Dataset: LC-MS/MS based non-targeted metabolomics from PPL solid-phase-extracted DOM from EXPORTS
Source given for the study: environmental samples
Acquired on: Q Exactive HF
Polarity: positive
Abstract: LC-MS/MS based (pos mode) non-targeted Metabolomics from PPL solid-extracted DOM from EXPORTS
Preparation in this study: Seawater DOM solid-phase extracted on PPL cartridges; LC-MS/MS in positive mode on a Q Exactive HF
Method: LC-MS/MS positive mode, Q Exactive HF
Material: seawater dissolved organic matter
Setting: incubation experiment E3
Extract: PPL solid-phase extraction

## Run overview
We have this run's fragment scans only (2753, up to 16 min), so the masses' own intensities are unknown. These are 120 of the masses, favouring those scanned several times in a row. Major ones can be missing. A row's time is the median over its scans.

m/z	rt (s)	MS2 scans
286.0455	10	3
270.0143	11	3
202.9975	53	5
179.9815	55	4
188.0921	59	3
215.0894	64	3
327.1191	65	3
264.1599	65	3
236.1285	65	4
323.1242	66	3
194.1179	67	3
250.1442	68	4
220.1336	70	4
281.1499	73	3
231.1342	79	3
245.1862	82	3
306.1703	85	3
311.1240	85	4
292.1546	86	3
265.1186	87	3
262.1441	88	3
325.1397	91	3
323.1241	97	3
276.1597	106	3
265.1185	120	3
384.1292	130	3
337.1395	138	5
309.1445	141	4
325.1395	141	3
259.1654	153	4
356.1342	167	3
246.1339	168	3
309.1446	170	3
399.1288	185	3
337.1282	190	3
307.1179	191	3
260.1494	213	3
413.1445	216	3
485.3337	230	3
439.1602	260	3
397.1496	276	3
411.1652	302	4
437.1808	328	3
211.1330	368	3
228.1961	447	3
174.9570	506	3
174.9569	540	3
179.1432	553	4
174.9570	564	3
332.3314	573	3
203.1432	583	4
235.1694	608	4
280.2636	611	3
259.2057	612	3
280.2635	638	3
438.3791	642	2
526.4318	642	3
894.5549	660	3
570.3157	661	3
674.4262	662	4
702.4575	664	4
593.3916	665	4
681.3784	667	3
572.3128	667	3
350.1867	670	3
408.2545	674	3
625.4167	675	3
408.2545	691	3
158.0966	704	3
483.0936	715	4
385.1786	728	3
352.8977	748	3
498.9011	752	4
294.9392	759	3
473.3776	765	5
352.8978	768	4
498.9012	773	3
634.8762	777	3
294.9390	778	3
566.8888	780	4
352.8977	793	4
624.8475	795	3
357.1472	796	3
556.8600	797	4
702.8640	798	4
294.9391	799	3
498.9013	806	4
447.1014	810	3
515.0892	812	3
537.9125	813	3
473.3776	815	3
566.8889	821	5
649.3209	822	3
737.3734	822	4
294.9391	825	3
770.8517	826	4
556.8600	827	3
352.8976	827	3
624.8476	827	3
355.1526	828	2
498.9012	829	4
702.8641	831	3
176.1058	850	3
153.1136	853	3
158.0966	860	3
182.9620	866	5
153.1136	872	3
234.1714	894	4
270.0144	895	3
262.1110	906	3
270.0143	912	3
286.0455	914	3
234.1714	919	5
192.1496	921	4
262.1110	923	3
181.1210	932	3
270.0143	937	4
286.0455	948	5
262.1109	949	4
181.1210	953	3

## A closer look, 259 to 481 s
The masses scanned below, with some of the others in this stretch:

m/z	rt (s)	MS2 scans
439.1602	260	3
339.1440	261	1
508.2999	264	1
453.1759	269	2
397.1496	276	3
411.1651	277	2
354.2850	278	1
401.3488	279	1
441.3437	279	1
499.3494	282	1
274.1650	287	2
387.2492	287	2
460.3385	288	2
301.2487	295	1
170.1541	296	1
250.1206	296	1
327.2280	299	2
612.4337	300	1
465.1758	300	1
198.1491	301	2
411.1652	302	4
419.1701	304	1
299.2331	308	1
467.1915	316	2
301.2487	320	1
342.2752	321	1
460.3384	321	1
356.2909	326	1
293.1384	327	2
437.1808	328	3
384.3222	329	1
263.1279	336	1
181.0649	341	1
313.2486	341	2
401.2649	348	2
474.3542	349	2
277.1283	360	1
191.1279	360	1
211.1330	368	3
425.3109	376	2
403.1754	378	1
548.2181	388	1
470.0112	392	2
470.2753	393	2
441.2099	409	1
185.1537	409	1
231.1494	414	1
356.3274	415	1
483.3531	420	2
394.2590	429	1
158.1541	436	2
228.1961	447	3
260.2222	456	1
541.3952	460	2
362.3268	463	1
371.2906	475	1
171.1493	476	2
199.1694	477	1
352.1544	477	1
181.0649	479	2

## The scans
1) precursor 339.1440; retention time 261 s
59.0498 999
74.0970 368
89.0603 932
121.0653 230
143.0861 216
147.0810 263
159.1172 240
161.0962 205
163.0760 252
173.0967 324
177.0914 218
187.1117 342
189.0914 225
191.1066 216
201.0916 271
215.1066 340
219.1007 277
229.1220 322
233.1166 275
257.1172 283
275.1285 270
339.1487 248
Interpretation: C17H23O7+; most likely C17H22O7 as [M+H]+. No structure assigned.

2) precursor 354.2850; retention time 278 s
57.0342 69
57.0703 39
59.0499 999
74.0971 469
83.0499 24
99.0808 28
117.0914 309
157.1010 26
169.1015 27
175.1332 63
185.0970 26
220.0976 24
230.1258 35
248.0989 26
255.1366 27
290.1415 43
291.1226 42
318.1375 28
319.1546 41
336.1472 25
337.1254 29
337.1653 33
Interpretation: Ion formula C17H40NO6+; adduct and structure open. Class: Organooxygen compounds.

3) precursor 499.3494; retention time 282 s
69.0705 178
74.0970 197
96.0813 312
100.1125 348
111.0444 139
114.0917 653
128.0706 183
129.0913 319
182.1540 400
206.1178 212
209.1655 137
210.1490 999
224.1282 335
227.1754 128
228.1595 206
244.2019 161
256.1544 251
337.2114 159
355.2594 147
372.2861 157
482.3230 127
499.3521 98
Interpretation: C25H47N4O6+; most likely C25H46N4O6 as [M+H]+. No structure assigned.

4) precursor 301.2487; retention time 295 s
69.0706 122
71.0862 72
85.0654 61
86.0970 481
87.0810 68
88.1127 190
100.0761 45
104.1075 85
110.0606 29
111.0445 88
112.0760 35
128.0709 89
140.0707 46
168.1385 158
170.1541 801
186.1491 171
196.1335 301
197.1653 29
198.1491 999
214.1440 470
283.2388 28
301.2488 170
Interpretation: Ion formula C16H33N2O3+; adduct and structure open.

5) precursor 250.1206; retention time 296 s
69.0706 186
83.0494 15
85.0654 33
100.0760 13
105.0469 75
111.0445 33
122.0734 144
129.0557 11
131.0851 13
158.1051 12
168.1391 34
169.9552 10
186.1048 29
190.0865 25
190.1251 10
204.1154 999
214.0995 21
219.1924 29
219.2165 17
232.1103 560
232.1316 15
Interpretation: C11H21ClNO3+; most likely C11H20ClNO3 as [M+H]+. No structure assigned.
Candidates for C11H20ClNO3 [M+H]+, with the chance of each: 21% O=C(O)CCCCC(=O)NCCCCCCl (in silico) | 79% other

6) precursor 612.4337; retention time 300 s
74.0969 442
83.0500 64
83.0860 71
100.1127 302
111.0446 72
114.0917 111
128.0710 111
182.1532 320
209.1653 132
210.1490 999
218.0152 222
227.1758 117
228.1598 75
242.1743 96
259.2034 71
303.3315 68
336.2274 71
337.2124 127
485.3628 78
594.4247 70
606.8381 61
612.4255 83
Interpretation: C31H58N5O7+; most likely C31H57N5O7 as [M+H]+. No structure assigned.

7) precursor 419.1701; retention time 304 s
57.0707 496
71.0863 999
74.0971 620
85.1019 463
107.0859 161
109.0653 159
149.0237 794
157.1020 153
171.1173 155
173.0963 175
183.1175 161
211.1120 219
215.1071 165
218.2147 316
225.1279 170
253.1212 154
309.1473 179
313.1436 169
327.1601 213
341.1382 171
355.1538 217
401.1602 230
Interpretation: Ion formula C22H27O8+; adduct and structure open.

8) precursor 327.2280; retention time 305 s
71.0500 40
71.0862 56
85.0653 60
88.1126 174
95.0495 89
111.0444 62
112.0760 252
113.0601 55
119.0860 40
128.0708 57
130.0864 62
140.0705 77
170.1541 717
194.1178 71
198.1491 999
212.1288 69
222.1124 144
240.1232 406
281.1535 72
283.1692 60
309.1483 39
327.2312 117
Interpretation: Ion formula C17H31N2O4+; adduct and structure open.

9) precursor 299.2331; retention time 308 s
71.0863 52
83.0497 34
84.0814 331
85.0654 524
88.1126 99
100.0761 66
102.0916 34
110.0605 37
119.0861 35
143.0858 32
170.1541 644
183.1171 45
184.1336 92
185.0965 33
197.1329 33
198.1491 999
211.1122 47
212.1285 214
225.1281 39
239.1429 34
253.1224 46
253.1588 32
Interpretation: Ion formula C16H31N2O3+; adduct and structure open.

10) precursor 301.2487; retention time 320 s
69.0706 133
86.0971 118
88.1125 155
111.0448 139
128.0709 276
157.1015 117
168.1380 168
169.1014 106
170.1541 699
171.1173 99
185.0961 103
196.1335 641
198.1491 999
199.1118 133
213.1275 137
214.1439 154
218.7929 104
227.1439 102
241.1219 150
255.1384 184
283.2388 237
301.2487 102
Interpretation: C16H33N2O3+; most likely C16H32N2O3 as [M+H]+. No structure assigned.

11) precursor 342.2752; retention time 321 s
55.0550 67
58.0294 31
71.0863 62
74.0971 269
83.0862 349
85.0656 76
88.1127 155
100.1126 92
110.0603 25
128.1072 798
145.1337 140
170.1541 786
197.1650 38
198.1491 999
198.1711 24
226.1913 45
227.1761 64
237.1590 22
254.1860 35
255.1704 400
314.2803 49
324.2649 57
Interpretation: Ion formula C18H36N3O3+; adduct and structure open.

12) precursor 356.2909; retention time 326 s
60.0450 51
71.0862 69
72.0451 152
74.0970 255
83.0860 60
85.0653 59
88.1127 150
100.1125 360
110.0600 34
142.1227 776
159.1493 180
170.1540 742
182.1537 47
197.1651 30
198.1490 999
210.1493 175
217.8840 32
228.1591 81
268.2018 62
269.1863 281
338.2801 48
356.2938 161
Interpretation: C19H38N3O3+; most likely C19H37N3O3 as [M+H]+. No structure assigned.

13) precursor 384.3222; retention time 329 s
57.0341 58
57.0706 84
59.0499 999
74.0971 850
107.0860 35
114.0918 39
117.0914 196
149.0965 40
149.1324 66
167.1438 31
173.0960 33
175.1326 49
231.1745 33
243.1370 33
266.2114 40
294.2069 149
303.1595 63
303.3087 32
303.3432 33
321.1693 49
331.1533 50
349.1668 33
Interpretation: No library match. Formula candidates: C21H42N3O3+, score 0.61. If right, neutral C21H41N3O3, [M+H]+. By mass alone: 117.0914 C6H13O2+, 74.0971 C4H12N+, 59.0499 C3H7O+, 57.0706 C4H9+, 57.0341 C3H5O+.

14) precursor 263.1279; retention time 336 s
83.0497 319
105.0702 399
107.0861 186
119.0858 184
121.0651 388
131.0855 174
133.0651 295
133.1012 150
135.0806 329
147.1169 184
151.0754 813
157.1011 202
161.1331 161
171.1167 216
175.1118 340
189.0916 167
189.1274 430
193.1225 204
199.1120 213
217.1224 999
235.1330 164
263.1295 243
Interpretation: Ion formula C15H19O4+; adduct and structure open.

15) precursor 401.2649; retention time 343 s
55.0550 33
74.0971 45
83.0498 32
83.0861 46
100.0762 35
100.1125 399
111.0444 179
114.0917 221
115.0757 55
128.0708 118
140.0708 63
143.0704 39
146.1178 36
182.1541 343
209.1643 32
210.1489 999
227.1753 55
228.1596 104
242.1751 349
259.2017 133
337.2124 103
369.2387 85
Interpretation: C20H37N2O6+; most likely C20H36N2O6 as [M+H]+. No structure assigned.
Candidates for C20H36N2O6 [M+H]+, with the chance of each: 24% COC(=O)CCCCC(=O)NCCCCCCNC(=O)CCCCC(=O)OC | 3% O=C(O)CCCCCC(=O)NCCCCCCNC(=O)CCCCCC(=O)O | 73% other

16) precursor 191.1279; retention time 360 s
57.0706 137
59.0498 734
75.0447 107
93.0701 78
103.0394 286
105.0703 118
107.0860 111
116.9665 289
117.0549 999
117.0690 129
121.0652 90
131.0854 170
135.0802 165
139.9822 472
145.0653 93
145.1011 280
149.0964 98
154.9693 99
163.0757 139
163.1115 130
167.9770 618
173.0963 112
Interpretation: C9H19O4+; most likely C9H18O4 as [M+H]+. No structure assigned.

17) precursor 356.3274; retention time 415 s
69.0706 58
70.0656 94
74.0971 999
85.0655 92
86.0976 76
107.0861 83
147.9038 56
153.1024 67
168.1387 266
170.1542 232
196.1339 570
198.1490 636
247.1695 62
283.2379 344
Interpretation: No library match. Formula: undetermined. By mass alone: 170.1542 C10H20NO+, 168.1387 C10H18NO+, 85.0655 C5H9O+, 74.0971 C4H12N+, 70.0656 C4H8N+.

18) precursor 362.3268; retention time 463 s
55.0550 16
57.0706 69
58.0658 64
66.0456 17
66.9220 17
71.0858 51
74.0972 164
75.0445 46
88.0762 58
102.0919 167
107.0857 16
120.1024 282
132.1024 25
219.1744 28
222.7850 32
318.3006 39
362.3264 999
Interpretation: Ion formula C20H44NO4+; adduct and structure open.

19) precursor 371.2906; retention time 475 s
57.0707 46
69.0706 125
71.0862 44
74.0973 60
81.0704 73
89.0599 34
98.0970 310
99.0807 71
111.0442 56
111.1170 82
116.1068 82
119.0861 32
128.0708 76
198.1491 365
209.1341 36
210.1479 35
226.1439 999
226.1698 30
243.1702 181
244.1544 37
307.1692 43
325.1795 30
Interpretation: Best ion formula, uncertain: C20H39N2O4+.

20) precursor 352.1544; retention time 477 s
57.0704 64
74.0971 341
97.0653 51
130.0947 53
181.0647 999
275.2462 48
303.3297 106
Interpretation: Ion formula C21H22NO4+; adduct and structure open.

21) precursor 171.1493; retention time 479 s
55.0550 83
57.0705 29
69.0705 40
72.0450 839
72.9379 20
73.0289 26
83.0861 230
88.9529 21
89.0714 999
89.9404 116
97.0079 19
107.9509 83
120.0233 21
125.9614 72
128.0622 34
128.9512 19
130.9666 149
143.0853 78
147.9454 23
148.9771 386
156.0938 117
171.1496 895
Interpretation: [M+H]+ of C9H18N2O; best candidate, uncertain: 3-Cyclohexyl-1,1-dimethylurea, CN(C)C(=O)NC1CCCCC1.
Candidates for C9H18N2O [M+H]+, with the chance of each: 55% 3-Cyclohexyl-1,1-dimethylurea, CN(C)C(=O)NC1CCCCC1 | 45% other

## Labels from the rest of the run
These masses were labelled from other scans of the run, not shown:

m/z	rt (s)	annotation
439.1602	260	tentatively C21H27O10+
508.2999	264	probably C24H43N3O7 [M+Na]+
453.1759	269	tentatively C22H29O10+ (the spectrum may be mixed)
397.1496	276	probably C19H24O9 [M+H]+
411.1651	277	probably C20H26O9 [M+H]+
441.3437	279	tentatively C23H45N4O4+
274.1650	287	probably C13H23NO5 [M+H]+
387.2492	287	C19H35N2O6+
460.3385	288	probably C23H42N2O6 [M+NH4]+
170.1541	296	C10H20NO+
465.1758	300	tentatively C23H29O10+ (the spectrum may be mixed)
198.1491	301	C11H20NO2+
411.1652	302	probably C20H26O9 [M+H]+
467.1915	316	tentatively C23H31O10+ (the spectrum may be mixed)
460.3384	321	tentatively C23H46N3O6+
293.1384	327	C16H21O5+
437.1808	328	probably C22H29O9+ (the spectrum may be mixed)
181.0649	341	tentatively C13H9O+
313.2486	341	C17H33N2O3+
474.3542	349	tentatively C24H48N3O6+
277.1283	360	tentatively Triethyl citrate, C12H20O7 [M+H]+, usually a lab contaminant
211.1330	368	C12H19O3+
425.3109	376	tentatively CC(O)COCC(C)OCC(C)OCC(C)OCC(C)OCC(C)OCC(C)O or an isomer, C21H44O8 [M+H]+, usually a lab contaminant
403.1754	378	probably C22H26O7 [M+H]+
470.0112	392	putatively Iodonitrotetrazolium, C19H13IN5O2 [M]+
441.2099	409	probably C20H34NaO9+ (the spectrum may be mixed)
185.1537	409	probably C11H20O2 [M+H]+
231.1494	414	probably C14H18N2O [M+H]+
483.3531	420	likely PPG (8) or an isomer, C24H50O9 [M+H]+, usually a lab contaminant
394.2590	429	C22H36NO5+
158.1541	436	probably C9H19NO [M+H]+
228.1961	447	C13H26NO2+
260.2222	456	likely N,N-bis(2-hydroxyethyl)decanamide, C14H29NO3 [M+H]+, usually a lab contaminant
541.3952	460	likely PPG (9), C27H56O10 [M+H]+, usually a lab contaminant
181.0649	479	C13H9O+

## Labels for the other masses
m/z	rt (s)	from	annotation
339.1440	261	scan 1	probably C17H22O7 [M+H]+
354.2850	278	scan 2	C17H40NO6+
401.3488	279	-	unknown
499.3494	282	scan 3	probably C25H46N4O6 [M+H]+
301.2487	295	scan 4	C16H33N2O3+
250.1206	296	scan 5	probably C11H20ClNO3 [M+H]+
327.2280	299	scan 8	C17H31N2O4+
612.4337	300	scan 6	probably C31H57N5O7 [M+H]+
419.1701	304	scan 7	C22H27O8+
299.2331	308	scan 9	C16H31N2O3+
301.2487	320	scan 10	probably C16H32N2O3 [M+H]+
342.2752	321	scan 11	C18H36N3O3+
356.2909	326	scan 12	probably C19H37N3O3 [M+H]+
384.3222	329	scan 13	unknown
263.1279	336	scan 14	C15H19O4+
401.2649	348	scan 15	probably C20H36N2O6 [M+H]+
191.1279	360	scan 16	probably C9H18O4 [M+H]+
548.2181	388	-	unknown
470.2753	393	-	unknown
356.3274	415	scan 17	unknown
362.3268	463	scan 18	C20H44NO4+
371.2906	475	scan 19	tentatively C20H39N2O4+
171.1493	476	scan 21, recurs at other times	tentatively 3-Cyclohexyl-1,1-dimethylurea, C9H18N2O [M+H]+ (perhaps background, or a peak's tail)
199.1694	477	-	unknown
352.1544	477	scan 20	C21H22NO4+